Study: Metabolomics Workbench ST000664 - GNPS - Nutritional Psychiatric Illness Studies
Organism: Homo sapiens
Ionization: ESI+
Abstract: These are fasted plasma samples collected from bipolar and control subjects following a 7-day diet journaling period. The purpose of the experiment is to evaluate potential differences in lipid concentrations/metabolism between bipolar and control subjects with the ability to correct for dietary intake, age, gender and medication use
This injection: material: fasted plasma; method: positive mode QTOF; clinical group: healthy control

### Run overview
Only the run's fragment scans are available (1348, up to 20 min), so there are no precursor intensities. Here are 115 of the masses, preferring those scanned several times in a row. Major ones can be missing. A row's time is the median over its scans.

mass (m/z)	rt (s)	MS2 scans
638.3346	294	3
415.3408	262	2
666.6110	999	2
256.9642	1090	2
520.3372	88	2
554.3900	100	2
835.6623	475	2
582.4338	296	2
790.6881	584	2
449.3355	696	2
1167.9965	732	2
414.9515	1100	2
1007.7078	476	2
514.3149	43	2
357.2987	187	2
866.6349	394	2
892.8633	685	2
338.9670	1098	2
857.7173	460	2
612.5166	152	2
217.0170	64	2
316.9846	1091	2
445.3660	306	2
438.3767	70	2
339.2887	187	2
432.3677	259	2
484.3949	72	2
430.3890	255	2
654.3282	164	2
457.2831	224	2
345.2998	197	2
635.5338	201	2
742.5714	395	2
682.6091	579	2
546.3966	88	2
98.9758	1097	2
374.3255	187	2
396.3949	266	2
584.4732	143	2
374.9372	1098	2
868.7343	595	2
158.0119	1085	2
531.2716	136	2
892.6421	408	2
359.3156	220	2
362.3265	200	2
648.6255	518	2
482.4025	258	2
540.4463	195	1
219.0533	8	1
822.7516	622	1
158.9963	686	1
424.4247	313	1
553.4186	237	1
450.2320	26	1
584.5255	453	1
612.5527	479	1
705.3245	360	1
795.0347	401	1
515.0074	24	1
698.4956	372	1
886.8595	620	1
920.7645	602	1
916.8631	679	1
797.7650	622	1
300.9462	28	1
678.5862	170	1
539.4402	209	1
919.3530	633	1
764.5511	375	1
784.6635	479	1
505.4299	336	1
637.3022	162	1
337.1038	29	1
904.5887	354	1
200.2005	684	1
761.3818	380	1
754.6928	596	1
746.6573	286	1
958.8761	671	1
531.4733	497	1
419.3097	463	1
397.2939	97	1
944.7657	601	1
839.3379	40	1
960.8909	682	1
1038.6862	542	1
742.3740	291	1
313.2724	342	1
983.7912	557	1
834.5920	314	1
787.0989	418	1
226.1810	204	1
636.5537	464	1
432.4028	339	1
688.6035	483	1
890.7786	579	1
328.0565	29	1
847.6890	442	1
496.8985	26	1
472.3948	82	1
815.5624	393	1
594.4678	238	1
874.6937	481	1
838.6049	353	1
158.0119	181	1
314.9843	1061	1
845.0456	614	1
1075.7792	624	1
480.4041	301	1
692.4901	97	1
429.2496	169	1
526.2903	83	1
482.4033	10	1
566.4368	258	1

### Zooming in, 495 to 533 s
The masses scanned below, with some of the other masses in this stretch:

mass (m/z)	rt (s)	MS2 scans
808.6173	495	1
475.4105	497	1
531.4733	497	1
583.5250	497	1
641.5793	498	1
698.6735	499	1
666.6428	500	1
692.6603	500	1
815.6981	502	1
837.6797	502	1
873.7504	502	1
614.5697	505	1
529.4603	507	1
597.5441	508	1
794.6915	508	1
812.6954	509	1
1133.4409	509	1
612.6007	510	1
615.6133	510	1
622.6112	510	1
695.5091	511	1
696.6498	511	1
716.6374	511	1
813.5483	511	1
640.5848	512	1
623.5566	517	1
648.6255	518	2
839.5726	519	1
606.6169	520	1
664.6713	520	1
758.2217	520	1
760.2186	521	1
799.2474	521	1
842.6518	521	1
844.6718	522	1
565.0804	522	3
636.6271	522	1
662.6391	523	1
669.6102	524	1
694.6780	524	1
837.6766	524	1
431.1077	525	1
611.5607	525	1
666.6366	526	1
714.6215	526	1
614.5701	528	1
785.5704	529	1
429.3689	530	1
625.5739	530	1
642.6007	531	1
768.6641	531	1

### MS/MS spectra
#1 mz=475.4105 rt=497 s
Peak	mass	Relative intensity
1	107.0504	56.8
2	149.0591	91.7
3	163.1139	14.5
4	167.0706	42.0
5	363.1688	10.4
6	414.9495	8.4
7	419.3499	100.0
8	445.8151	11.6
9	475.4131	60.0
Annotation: Tentatively octadecyl 3-(3-tert-butyl-4-hydroxyphenyl)propanoate, CCCCCCCCCCCCCCCCCCOC(=O)CCc1ccc(O)c(C(C)(C)C)c1 or a related isomer (C31H54O3, [M+H]+).
Peaks: 475.4131 C31H55O3+ precursor; 419.3499 C27H47O3+ loss of C4H8; 167.0706 C9H11O3+; 149.0591 C9H9O2+; 107.0504 C7H7O+

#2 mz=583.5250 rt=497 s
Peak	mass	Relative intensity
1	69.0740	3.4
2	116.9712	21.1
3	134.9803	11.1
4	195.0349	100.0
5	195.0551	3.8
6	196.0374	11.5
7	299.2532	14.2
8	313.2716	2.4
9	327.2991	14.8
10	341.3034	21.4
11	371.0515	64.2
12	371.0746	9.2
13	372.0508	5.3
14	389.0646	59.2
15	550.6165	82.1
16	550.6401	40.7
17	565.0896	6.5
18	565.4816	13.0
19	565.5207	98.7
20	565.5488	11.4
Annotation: Ion formula probably C36H71O5+. Some main peaks are unassigned, so the spectrum may be mixed.

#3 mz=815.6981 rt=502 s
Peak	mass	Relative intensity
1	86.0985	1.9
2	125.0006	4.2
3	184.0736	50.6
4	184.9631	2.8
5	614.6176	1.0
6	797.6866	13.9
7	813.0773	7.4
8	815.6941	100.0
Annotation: Lipid: SM 42:1;O2 (C47H95N2O6P, [M+H]+).
Peaks: 815.6941 C47H96N2O6P+ precursor; 797.6866 C47H94N2O5P+ loss of H2O; 184.0736 C5H15NO4P+; 125.0006 C2H6O4P+

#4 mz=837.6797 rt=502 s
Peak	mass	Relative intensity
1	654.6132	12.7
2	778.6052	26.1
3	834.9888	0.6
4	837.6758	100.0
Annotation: Elutes with scan 3, and together they fit one molecule, C47H95N2O6P, as [M+H]+ there and [M+Na]+ here. Lipid SM 42:1;O2 (C47H95N2O6P, [M+Na]+); chains and positions are not fixed.
Peaks: 837.6758 C47H95N2NaO6P+ precursor; 778.6052 C44H86NNaO6P+ loss of C3H9N

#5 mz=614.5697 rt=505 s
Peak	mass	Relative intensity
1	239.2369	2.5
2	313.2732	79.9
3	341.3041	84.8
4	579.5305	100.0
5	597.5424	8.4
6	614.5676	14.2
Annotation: diacylglycerol; DG 16:0_18:0; C37H72O5; [M+NH4]+.
Peaks: 614.5676 C37H76NO5+ precursor; 597.5424 C37H73O5+ loss of NH3; 341.3041 C21H41O3+; 313.2732 C19H37O3+

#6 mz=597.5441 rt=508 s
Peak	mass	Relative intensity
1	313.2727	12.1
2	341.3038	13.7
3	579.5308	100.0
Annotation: Appears at about the same time as scan 5, and the two masses fit one molecule, C37H72O5, as [M+NH4]+ there and [M+H]+ here. So this ion is probably C37H73O5+.

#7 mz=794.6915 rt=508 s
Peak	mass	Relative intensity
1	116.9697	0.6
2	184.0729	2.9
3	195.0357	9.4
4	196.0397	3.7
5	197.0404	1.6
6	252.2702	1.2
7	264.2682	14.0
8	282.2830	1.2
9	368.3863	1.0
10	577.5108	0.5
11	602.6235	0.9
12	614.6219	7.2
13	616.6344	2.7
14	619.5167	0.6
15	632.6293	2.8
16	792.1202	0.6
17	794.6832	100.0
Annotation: Ion C48H92NO7+, likely [M+H-H2O]+ of C48H93NO8; structure open.
Peaks: 794.6832 C48H92NO7+ precursor; 632.6293 C46H80+•; 614.6219 C42H80NO+; 602.6235 C41H80NO+; 264.2682 C18H34N+; 252.2702 C17H34N+

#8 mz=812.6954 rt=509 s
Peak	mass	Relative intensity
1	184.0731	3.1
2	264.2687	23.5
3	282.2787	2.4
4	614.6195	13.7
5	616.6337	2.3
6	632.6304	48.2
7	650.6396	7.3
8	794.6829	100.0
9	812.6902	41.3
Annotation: Ion C48H94NO8+, likely [M+H]+ of C48H93NO8; structure open. Class: Sphingolipids.
Peaks: 812.6902 C48H94NO8+ precursor; 794.6829 C48H92NO7+ loss of H2O; 632.6304 C42H82NO2+; 614.6195 C42H80NO+; 264.2687 C18H34N+

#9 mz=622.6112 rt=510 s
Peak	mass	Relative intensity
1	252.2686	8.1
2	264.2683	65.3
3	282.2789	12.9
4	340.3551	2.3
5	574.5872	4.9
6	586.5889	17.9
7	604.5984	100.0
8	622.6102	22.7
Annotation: Level 3: Cer 18:1;O2/22:0 | C40H79NO3 | [M+H]+.
Peaks: 622.6102 C40H80NO3+ precursor; 586.5889 C40H76NO+ loss of 2 H2O; 282.2789 C18H36NO+; 264.2683 C18H34N+; 252.2686 C17H34N+

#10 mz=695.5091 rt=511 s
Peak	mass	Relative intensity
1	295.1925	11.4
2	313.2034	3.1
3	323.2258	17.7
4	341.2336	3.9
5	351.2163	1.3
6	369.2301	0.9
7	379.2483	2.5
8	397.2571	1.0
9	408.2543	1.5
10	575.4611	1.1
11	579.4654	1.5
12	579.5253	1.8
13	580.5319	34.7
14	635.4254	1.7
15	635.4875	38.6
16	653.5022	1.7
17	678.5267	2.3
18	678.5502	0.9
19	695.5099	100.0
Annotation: Ranked ion formulas (unconfirmed): C39H72N2O6P+ 0.11. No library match.

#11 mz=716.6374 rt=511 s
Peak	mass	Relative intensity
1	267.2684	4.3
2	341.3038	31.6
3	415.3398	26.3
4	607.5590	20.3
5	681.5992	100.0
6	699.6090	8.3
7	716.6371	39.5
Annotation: Ion C42H86NO7+, likely [M+NH4]+ of C42H82O7; structure open.
Peaks: 716.6371 C42H86NO7+ precursor; 699.6090 C42H83O7+ loss of NH3; 681.5992 C42H81O6+ loss of H2O + NH3; 415.3398 C24H47O5+; 341.3038 C21H41O3+; 267.2684 C18H35O+
Ranked candidates for C42H82O7 [M+NH4]+: CCCCCCCCCCCCCCCCCC(=O)OCC(O)COCC(O)COC(=O)CCCCCCCCCCCCCCCCC: 0.12; CCCCCCCCCCCCCCCCCC(=O)OCC(COCC(O)CO)OC(=O)CCCCCCCCCCCCCCCCC: 0.07; CCCCCCCCCCCCCCCCCC(=O)OC(CO)COCC(CO)OC(=O)CCCCCCCCCCCCCCCCC: 0.06; CCCCCCCCCCCCCCCCCC(=O)OCC(O)COCC(CO)OC(=O)CCCCCCCCCCCCCCCCC: 0.04; CCCCCCCCCCCCCCCCCC(=O)OCC(COC(=O)CCCCCCCCCCCCCCCCC)OCC(O)CO (in silico): 0.03; none of these: 0.68

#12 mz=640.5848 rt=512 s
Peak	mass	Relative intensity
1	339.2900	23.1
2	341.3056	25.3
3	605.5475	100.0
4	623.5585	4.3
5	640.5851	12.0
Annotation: Lipid: DG 18:0_18:1 (C39H74O5, [M+NH4]+).
Peaks: 640.5851 C39H78NO5+ precursor; 623.5585 C39H75O5+ loss of NH3; 605.5475 C39H73O4+ loss of H2O + NH3; 341.3056 C21H41O3+; 339.2900 C21H39O3+

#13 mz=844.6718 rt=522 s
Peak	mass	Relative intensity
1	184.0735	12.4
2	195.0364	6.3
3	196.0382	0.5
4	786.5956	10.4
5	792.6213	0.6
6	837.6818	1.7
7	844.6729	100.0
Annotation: phosphatidylcholine; PC 40:1; C48H94NO8P; [M+H]+.
Peaks: 844.6729 C48H95NO8P+ precursor; 786.5956 C44H85NO8P+ loss of C4H10; 184.0735 C5H15NO4P+

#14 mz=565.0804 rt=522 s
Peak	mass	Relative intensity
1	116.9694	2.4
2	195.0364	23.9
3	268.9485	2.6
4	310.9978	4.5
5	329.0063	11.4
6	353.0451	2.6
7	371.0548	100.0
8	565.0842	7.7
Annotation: Ranked ion formulas (unconfirmed): C16H27N2O16P2+ 0.21. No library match.

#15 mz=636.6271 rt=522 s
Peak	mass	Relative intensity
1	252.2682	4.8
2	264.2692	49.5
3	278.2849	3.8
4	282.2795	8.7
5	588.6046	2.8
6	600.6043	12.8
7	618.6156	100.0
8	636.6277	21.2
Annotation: Fragments are those of a ceramide. Mass fits Cer 18:1;O2/23:0, C41H81NO3, as [M+H]+.
Peaks: 636.6277 C41H82NO3+ precursor; 618.6156 C41H80NO2+ loss of H2O; 600.6043 C41H78NO+ loss of 2 H2O; 282.2795 C18H36NO+; 264.2692 C18H34N+; 252.2682 C17H34N+

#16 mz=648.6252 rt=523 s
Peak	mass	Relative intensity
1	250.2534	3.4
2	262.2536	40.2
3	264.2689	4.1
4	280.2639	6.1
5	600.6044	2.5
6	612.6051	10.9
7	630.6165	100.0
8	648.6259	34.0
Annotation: Ion formula C42H82NO3+; adduct and structure open.
Peaks: 648.6259 C42H82NO3+ precursor; 630.6165 C42H80NO2+ loss of H2O; 612.6051 C42H78NO+ loss of 2 H2O; 280.2639 C18H34NO+; 264.2689 C18H34N+; 262.2536 C18H32N+

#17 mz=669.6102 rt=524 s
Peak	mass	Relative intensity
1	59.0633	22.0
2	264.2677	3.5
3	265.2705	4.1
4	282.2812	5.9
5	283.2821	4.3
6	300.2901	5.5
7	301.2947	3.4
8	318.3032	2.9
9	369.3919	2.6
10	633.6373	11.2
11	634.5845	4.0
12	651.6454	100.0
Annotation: Ion formula probably C40H81N2O5+. This ion alone may not settle the call.

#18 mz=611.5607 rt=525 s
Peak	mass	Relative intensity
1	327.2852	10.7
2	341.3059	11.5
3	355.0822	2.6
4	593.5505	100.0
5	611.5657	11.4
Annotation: Ion formula probably C38H75O5+.
Peaks: 611.5657 C38H75O5+ precursor; 593.5505 C38H73O4+ loss of H2O; 341.3059 C21H41O3+

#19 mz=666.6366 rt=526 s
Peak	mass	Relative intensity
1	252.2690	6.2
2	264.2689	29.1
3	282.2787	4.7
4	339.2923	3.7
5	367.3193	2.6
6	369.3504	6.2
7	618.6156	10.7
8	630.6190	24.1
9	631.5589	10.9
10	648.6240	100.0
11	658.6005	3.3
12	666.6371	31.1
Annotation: Ion formula C42H84NO4+; adduct and structure open.

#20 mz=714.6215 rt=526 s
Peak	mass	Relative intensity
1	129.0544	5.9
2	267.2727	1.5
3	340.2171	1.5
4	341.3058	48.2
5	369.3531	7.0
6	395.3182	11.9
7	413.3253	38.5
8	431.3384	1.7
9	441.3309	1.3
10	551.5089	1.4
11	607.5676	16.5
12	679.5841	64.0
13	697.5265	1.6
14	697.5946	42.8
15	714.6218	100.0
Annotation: Ion formula C42H84NO7+; adduct and structure open.
Peaks: 714.6218 C42H84NO7+ precursor; 697.5946 C42H81O7+ loss of NH3; 679.5841 C42H79O6+ loss of H2O + NH3; 607.5676 C39H75O4+; 413.3253 C24H45O5+; 369.3531 C27H45+; 341.3058 C21H41O3+; 129.0544 C6H9O3+

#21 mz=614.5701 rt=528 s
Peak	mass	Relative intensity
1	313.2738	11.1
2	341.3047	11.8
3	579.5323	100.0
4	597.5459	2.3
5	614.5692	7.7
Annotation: Ion C37H76NO5+, likely [M+NH4]+ of C37H72O5; structure open.
Peaks: 614.5692 C37H76NO5+ precursor; 579.5323 C37H71O4+ loss of H2O + NH3; 341.3047 C21H41O3+; 313.2738 C19H37O3+

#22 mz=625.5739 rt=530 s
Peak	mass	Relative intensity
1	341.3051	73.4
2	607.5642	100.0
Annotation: Ion formula probably C39H77O5+.
Peaks: 607.5642 C39H75O4+ loss of H2O; 341.3051 C21H41O3+

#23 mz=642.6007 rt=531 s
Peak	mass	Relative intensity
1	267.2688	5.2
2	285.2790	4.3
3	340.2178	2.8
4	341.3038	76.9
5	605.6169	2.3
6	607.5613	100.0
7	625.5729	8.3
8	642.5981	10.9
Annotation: Fragments are those of a diacylglycerol. Mass fits DG 18:0_18:0, C39H76O5, as [M+NH4]+.
Peaks: 642.5981 C39H80NO5+ precursor; 625.5729 C39H77O5+ loss of NH3; 341.3038 C21H41O3+; 285.2790 C18H37O2+; 267.2688 C18H35O+

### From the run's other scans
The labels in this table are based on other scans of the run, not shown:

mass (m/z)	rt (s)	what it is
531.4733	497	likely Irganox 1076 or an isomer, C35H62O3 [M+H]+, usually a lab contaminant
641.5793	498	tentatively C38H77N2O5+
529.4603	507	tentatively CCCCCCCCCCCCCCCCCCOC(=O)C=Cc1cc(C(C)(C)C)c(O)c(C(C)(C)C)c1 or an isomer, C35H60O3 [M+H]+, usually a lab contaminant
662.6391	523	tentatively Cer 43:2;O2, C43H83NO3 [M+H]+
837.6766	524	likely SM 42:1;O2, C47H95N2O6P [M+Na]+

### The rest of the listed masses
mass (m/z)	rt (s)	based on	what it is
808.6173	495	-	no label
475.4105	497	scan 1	tentatively octadecyl 3-(3-tert-butyl-4-hydroxyphenyl)propanoate or an isomer, C31H54O3 [M+H]+, usually a lab contaminant
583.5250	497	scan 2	tentatively C36H71O5+ (the spectrum may be mixed)
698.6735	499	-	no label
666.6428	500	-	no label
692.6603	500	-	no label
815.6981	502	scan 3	SM 42:1;O2, C47H95N2O6P [M+H]+
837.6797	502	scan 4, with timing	probably [M+Na]+ of the molecule that gives 815.6981 (SM 42:1;O2)
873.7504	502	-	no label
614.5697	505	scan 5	DG 16:0_18:0, C37H72O5 [M+NH4]+
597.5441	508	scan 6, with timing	probably [M+H]+ of the molecule that gives 614.5697 (DG 16:0_18:0)
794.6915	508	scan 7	probably C48H93NO8 [M+H-H2O]+
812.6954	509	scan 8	probably C48H93NO8 [M+H]+
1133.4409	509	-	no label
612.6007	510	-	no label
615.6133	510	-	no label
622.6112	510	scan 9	Cer 18:1;O2/22:0, C40H79NO3 [M+H]+
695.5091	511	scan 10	no label
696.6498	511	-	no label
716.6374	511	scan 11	probably C42H82O7 [M+NH4]+
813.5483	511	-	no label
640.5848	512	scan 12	DG 18:0_18:1, C39H74O5 [M+NH4]+
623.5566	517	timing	probably [M+H]+ of the molecule that gives 640.5848 (DG 18:0_18:1)
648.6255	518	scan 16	C42H82NO3+
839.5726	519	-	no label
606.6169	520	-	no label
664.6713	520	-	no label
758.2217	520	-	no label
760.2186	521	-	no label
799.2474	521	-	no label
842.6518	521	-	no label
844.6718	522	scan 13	PC 40:1, C48H94NO8P [M+H]+
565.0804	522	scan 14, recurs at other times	no label (perhaps background, or a peak's tail)
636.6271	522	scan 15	Cer 18:1;O2/23:0, C41H81NO3 [M+H]+
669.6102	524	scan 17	tentatively C40H81N2O5+
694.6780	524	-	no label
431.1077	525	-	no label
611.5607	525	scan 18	tentatively C38H75O5+
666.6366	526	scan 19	probably C42H84NO4+
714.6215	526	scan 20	C42H84NO7+
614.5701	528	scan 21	probably C37H72O5 [M+NH4]+
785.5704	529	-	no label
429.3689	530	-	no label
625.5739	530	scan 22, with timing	probably [M+H]+ of the molecule that gives 642.6007 (DG 18:0_18:0)
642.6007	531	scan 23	DG 18:0_18:0, C39H76O5 [M+NH4]+
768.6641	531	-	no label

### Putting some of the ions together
- At 502 s, 2 masses probably come from one molecule, SM 42:1;O2 (C47H95N2O6P): 815.6981 [M+H]+ and 837.6797 [M+Na]+.
- At 505 s, 2 masses probably come from one molecule, DG 16:0_18:0 (C37H72O5): 614.5697 [M+NH4]+ and 597.5441 [M+H]+.
- At 512 s, 2 masses probably come from one molecule, DG 18:0_18:1 (C39H74O5): 640.5848 [M+NH4]+ and 623.5566 [M+H]+.
- At 531 s, 2 masses probably come from one molecule, DG 18:0_18:0 (C39H76O5): 642.6007 [M+NH4]+ and 625.5739 [M+H]+.